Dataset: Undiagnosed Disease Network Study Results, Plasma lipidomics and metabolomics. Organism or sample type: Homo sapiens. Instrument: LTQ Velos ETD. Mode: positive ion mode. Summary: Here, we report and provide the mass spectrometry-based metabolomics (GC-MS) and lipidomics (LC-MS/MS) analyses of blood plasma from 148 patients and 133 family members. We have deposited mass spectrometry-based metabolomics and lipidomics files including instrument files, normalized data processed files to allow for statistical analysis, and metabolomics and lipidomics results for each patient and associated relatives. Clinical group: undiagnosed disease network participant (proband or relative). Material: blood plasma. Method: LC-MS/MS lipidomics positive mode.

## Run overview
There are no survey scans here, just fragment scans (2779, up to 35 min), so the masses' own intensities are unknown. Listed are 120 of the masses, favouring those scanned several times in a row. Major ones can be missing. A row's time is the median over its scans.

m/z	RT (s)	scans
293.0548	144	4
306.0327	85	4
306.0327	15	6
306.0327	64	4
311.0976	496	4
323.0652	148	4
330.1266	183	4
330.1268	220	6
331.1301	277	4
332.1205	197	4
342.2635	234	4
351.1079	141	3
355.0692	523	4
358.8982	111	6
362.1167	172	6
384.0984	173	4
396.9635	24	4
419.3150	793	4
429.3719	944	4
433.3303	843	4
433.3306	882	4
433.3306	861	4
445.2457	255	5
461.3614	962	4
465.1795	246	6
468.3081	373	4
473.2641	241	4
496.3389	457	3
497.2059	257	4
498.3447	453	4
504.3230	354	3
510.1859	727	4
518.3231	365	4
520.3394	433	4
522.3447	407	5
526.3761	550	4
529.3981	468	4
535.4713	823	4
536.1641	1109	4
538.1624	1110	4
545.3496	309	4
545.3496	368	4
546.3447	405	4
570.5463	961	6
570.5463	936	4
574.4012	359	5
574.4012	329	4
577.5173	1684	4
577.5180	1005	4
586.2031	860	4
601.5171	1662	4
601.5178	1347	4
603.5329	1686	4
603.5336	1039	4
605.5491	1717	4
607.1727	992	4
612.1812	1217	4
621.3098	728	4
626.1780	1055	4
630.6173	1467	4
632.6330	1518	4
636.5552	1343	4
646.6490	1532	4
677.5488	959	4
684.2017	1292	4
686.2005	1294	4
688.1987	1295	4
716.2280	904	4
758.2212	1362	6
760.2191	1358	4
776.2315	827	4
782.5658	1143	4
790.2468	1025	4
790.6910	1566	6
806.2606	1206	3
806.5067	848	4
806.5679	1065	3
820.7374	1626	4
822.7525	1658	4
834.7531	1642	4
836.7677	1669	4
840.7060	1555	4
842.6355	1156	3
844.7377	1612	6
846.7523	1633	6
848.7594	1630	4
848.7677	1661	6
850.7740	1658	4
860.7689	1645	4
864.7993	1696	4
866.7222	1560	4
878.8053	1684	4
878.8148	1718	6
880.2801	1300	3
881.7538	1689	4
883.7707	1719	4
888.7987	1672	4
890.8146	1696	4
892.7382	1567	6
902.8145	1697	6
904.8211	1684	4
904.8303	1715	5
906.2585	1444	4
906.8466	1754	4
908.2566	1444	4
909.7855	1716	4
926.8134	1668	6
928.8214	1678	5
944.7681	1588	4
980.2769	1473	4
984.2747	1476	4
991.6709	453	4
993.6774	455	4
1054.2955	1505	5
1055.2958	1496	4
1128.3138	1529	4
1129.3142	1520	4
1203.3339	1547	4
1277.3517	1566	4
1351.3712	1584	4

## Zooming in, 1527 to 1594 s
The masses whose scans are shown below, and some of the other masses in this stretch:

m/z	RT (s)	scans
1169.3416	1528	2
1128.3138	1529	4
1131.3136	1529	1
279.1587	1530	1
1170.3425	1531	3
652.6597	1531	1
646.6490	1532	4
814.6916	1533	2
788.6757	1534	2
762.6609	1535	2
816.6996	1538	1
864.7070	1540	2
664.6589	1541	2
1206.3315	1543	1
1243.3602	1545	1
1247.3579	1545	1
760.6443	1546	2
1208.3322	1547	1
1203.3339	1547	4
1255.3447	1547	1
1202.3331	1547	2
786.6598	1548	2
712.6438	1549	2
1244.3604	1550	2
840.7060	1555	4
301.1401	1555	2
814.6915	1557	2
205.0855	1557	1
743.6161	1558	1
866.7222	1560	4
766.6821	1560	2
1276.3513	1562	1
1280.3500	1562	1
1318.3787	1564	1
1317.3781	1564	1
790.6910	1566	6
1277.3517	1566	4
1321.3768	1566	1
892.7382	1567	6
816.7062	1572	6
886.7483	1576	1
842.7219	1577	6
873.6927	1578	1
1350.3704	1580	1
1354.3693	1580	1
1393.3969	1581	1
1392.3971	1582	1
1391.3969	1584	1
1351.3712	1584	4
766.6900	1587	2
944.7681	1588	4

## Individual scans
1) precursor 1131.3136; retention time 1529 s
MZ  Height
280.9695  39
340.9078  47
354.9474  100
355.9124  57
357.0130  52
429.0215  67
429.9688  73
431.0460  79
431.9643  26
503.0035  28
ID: Best ion formula, uncertain: C50H60NaO28+.

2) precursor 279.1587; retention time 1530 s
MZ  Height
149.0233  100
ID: C16H23O4+; most likely C16H22O4 as [M+H]+. No structure assigned.
Annotated peaks: 149.0233 C8H5O3+
Possible structures for C16H22O4 [M+H]+ (probability): 29% Dibutyl phthalate, CCCCOC(=O)c1ccccc1C(=O)OCCCC; 7% Diisobutyl phthalate, CC(C)COC(=O)c1ccccc1C(=O)OCC(C)C; 6% Octyl hydrogen phthalate, CCCCCCCCOC(=O)c1ccccc1C(=O)O; 58% not listed

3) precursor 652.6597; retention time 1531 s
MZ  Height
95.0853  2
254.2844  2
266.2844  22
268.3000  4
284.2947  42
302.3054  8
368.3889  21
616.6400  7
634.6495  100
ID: Cer 42:0;O2, C42H85NO3, [M+H]+ (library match). Only the total of carbons and double bonds is known. Compound class: ceramide.
Annotated peaks: 634.6495 C42H84NO2+; 616.6400 C42H82NO+; 368.3889 C24H50NO+; 302.3054 C18H40NO2+; 284.2947 C18H38NO+; 268.3000 C18H38N+; 266.2844 C18H36N+; 254.2844 C17H36N+; 95.0853 C7H11+

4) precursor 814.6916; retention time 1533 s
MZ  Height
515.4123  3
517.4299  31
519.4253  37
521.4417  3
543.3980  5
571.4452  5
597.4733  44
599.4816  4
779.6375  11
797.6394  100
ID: Ion formula C51H92NO6+; adduct and structure open. A better scan would help confirm this.

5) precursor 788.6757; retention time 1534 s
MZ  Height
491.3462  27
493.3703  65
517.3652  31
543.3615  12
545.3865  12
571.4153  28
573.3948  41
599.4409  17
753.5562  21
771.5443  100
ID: Best ion formula, uncertain: C49H90NO6+. Much of the strong signal is not assigned to this ion.

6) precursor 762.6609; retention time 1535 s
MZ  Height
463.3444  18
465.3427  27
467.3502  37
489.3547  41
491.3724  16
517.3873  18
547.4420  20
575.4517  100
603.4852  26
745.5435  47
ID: Ion formula C47H88NO6+; adduct and structure open. A better scan would help confirm this.

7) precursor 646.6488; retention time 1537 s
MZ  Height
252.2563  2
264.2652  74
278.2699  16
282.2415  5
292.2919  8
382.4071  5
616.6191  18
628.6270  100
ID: Ion formula C43H84NO2+; adduct and structure open. A better scan would help confirm this. Much of the strong signal is not assigned to this ion.

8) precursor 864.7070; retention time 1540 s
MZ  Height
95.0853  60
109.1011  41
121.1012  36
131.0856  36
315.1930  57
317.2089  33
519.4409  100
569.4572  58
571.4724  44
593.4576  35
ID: triacylglycerol; TG 52:8; C55H90O6; [M+NH4]+. Only the total of carbons and double bonds is known.
Annotated peaks: 593.4576 C39H61O4+; 571.4724 C37H63O4+; 569.4572 C37H61O4+; 519.4409 C33H59O4+; 131.0856 C10H11+; 121.1012 C9H13+; 109.1011 C8H13+; 95.0853 C7H11+

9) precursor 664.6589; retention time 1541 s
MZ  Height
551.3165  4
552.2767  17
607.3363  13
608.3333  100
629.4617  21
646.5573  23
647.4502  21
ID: Ion formula C43H86NO3+; adduct and structure open. A better scan would help confirm this. Much of the strong signal is not assigned to this ion.

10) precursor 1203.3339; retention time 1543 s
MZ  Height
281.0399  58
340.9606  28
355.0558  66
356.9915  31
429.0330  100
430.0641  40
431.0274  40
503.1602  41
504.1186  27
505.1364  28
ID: Likely siloxane background ion. A better scan would help confirm this.

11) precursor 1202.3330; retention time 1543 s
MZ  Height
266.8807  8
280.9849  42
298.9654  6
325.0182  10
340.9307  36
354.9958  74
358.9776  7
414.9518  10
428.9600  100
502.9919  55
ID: Likely siloxane background ion. A better scan would help confirm this.

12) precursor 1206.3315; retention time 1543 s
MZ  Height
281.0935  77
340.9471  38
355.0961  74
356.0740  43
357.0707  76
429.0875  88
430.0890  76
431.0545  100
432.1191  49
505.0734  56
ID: Likely siloxane background ion. A better scan would help confirm this.

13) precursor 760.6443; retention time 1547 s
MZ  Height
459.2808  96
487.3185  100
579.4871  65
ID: Ion formula C47H86NO6+; adduct and structure open. A better scan would help confirm this. Much of the strong signal is not assigned to this ion.

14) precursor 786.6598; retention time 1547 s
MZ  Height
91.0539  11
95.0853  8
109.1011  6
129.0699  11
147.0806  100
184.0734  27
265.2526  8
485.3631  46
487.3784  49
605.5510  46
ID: C49H88NO6+; most likely C49H84O6 as [M+NH4]+. No structure assigned. Class: Glycerolipids.
Annotated peaks: 605.5510 C39H73O4+; 487.3784 C31H51O4+; 485.3631 C31H49O4+; 265.2526 C18H33O+; 147.0806 C10H11O+; 129.0699 C10H9+; 109.1011 C8H13+; 95.0853 C7H11+; 91.0539 C7H7+
Possible structures for C49H84O6 [M+NH4]+ (probability): 13% CCCCCCCCC=CCCCCCCCC(=O)OC(COC(=O)CCCCCCCCCCCCCCCCC)COC(=O)CCCc1ccccc1 (in silico); 3% CCCCCCCCC=CCCCCCCCC(=O)OCC(COC(=O)CCCCCCCCCCCCCCCCC)OC(=O)CCCc1ccccc1 (in silico); 84% not listed

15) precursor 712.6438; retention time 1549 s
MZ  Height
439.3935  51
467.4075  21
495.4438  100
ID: Best ion formula, uncertain: C43H86NO6+. A better scan would help confirm this.

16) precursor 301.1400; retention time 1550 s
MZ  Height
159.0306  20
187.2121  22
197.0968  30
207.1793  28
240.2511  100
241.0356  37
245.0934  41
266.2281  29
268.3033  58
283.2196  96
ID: Best ion formula, uncertain: C16H22NaO4+. A better scan would help confirm this. Much of the strong signal is not assigned to this ion.

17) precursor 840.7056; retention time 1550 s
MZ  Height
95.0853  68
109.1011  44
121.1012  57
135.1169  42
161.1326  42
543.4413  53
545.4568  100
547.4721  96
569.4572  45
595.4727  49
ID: Level 3: TG 50:6 | C53H90O6 | [M+NH4]+. Only the total of carbons and double bonds is known.
Annotated peaks: 595.4727 C39H63O4+; 569.4572 C37H61O4+; 547.4721 C35H63O4+; 545.4568 C35H61O4+; 543.4413 C35H59O4+; 161.1326 C12H17+; 135.1169 C10H15+; 121.1012 C9H13+; 109.1011 C8H13+; 95.0853 C7H11+

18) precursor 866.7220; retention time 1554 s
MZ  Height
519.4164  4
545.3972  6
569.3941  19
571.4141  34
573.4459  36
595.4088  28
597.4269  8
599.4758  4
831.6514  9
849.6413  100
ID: Best ion formula, uncertain: C55H96NO6+. Much of the strong signal is not assigned to this ion.

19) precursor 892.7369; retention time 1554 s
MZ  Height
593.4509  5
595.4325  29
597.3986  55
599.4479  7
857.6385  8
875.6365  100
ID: Best ion formula, uncertain: C57H98NO6+. A better scan would help confirm this. Much of the strong signal is not assigned to this ion.

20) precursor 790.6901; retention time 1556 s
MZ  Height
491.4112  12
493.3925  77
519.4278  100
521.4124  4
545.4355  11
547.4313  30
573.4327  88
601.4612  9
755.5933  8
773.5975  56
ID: Best ion formula, uncertain: C49H92NO6+.

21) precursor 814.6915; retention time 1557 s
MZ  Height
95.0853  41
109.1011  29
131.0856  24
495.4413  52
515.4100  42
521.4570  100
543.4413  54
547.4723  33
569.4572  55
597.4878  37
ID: triacylglycerol; TG 48:5; C51H88O6; [M+NH4]+. Sum composition; the individual chains are not resolved.
Annotated peaks: 597.4878 C39H65O4+; 569.4572 C37H61O4+; 547.4723 C35H63O4+; 543.4413 C35H59O4+; 521.4570 C33H61O4+; 515.4100 C33H55O4+; 495.4413 C31H59O4+; 131.0856 C10H11+; 109.1011 C8H13+; 95.0853 C7H11+

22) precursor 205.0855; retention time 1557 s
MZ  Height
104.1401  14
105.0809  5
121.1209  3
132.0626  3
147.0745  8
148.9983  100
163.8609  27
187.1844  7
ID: Best ion formula, uncertain: C12H13O3+. A better scan would help confirm this. Much of the strong signal is not assigned to this ion.

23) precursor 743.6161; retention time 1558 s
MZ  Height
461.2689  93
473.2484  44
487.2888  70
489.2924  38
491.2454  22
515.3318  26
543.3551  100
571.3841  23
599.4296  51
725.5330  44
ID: Best ion formula, uncertain: C45H84NaO6+. A better scan would help confirm this. Much of the strong signal is not assigned to this ion.

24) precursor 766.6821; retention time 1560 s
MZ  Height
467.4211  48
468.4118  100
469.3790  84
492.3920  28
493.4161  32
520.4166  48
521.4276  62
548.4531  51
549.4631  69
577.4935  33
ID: Best ion formula, uncertain: C47H90NO6+. The selected precursor is its M+2 isotope peak.

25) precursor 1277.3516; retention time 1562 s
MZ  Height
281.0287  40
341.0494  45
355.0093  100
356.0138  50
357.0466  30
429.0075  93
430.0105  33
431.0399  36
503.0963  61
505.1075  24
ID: Likely siloxane background ion. A better scan would help confirm this.

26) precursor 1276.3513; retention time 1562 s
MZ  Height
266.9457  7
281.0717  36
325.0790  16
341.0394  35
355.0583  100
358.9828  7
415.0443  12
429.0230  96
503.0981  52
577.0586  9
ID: Likely siloxane background ion. A better scan would help confirm this.

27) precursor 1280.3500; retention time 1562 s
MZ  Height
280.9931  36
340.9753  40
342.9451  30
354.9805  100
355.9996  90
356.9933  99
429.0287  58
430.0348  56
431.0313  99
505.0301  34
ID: Likely siloxane background ion. A better scan would help confirm this.

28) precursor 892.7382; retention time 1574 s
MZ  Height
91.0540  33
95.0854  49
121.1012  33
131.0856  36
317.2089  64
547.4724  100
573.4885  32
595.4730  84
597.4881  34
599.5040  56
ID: triacylglycerol; TG 54:8; C57H94O6; [M+NH4]+. Only the total of carbons and double bonds is known.
Annotated peaks: 599.5040 C39H67O4+; 597.4881 C39H65O4+; 595.4730 C39H63O4+; 573.4885 C37H65O4+; 547.4724 C35H63O4+; 131.0856 C10H11+; 121.1012 C9H13+; 95.0854 C7H11+; 91.0540 C7H7+

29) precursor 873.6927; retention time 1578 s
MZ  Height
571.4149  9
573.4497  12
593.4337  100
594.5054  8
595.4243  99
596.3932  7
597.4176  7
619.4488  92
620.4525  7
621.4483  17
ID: Best ion formula, uncertain: C55H94NaO6+. A better scan would help confirm this. Much of the strong signal is not assigned to this ion.

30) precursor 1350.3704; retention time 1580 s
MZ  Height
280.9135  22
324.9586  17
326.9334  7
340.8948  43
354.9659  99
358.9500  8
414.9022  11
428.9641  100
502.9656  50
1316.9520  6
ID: Likely siloxane background ion. A better scan would help confirm this.

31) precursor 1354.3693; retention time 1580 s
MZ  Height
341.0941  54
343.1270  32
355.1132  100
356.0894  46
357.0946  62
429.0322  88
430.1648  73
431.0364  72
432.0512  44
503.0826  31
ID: Likely siloxane background ion. A better scan would help confirm this.

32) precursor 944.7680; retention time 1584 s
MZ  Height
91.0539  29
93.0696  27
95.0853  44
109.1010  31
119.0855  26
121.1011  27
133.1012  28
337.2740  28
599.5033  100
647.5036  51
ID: Level 3: TG 58:10 | C61H98O6 | [M+NH4]+.
Annotated peaks: 647.5036 C43H67O4+; 599.5033 C39H67O4+; 337.2740 C21H37O3+; 133.1012 C10H13+; 121.1011 C9H13+; 119.0855 C9H11+; 109.1010 C8H13+; 95.0853 C7H11+; 93.0696 C7H9+; 91.0539 C7H7+

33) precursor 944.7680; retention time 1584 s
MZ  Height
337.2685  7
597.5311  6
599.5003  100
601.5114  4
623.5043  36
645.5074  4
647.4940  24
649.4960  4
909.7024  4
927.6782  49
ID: Best ion formula, uncertain: C61H102NO6+. A better scan would help confirm this.

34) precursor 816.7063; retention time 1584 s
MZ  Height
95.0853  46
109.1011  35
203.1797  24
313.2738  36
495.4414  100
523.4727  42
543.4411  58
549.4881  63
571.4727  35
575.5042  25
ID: Lipid: TG 48:4 (C51H90O6, [M+NH4]+). Sum composition; the individual chains are not resolved.
Annotated peaks: 575.5042 C37H67O4+; 571.4727 C37H63O4+; 549.4881 C35H65O4+; 543.4411 C35H59O4+; 523.4727 C33H63O4+; 495.4414 C31H59O4+; 313.2738 C19H37O3+; 203.1797 C15H23+; 109.1011 C8H13+; 95.0853 C7H11+

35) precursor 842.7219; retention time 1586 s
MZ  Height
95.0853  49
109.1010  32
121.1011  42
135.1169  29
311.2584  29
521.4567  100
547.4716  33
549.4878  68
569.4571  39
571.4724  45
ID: Level 3: TG 50:5 | C53H92O6 | [M+NH4]+. Only the total of carbons and double bonds is known.
Annotated peaks: 571.4724 C37H63O4+; 569.4571 C37H61O4+; 549.4878 C35H65O4+; 547.4716 C35H63O4+; 521.4567 C33H61O4+; 311.2584 C19H35O3+; 135.1169 C10H15+; 121.1011 C9H13+; 109.1010 C8H13+; 95.0853 C7H11+

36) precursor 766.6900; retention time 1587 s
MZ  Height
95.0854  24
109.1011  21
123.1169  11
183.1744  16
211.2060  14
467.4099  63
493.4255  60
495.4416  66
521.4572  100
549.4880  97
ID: [M+NH4]+ of TG 44:1, C47H88O6 (rule-based lipid annotation).
Annotated peaks: 549.4880 C35H65O4+; 521.4572 C33H61O4+; 495.4416 C31H59O4+; 493.4255 C31H57O4+; 467.4099 C29H55O4+; 211.2060 C14H27O+; 183.1744 C12H23O+; 123.1169 C9H15+; 109.1011 C8H13+; 95.0854 C7H11+

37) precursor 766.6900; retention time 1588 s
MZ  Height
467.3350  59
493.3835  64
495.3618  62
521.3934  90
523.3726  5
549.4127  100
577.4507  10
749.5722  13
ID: Ion formula C47H92NO6+; adduct and structure open. A better scan would help confirm this. Much of the strong signal is not assigned to this ion.

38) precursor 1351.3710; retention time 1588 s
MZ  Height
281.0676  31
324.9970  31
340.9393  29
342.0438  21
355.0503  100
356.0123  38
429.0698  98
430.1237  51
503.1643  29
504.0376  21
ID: Likely siloxane background ion. A better scan would help confirm this.

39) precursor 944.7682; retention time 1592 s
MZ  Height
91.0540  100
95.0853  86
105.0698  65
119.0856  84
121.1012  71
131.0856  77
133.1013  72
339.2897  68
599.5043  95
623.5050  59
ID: [M+NH4]+ of TG 58:10, C61H98O6 (rule-based lipid annotation).
Annotated peaks: 623.5050 C41H67O4+; 599.5043 C39H67O4+; 339.2897 C21H39O3+; 133.1013 C10H13+; 131.0856 C10H11+; 121.1012 C9H13+; 119.0856 C9H11+; 105.0698 C8H9+; 95.0853 C7H11+; 91.0540 C7H7+

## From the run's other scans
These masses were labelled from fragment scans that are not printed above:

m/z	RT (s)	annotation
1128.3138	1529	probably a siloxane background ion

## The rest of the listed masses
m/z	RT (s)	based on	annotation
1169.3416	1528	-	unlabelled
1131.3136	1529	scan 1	tentatively C50H60NaO28+
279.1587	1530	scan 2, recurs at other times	probably C16H22O4 [M+H]+ (perhaps background, or a peak's tail)
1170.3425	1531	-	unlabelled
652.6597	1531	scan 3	putatively Cer 42:0;O2, C42H85NO3 [M+H]+
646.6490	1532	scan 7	probably C43H84NO2+ (the spectrum may be mixed)
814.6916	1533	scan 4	probably C51H92NO6+
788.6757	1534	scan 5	tentatively C49H90NO6+ (the spectrum may be mixed)
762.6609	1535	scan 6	probably C47H88NO6+
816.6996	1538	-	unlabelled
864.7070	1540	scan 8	TG 52:8, C55H90O6 [M+NH4]+
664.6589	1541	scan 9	probably C43H86NO3+ (the spectrum may be mixed)
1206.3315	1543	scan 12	probably a siloxane background ion
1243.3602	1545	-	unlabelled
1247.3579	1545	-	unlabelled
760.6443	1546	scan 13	probably C47H86NO6+ (the spectrum may be mixed)
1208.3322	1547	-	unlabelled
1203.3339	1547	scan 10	probably a siloxane background ion
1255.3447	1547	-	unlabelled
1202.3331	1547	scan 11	probably a siloxane background ion
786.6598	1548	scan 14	probably C49H84O6 [M+NH4]+
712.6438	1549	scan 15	tentatively C43H86NO6+
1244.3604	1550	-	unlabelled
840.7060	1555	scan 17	TG 50:6, C53H90O6 [M+NH4]+
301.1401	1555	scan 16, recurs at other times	tentatively C16H22NaO4+ (the spectrum may be mixed) (perhaps background, or a peak's tail)
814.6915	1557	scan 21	TG 48:5, C51H88O6 [M+NH4]+
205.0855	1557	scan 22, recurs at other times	tentatively C12H13O3+ (the spectrum may be mixed) (perhaps background, or a peak's tail)
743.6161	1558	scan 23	tentatively C45H84NaO6+ (the spectrum may be mixed)
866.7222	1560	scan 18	tentatively C55H96NO6+ (the spectrum may be mixed)
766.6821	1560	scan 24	perhaps an isotope peak of C47H90NO6+
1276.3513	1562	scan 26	probably a siloxane background ion
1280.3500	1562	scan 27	probably a siloxane background ion
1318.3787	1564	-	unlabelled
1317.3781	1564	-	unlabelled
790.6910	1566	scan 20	tentatively C49H92NO6+
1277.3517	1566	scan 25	probably a siloxane background ion
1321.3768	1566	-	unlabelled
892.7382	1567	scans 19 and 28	TG 54:8, C57H94O6 [M+NH4]+
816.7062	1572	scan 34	TG 48:4, C51H90O6 [M+NH4]+
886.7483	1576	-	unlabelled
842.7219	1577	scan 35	TG 50:5, C53H92O6 [M+NH4]+
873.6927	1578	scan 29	tentatively C55H94NaO6+ (the spectrum may be mixed)
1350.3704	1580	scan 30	probably a siloxane background ion
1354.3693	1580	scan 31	probably a siloxane background ion
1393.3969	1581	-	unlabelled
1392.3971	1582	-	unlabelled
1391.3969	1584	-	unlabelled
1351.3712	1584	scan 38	probably a siloxane background ion
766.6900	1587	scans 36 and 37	TG 44:1, C47H88O6 [M+NH4]+
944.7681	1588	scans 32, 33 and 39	TG 58:10, C61H98O6 [M+NH4]+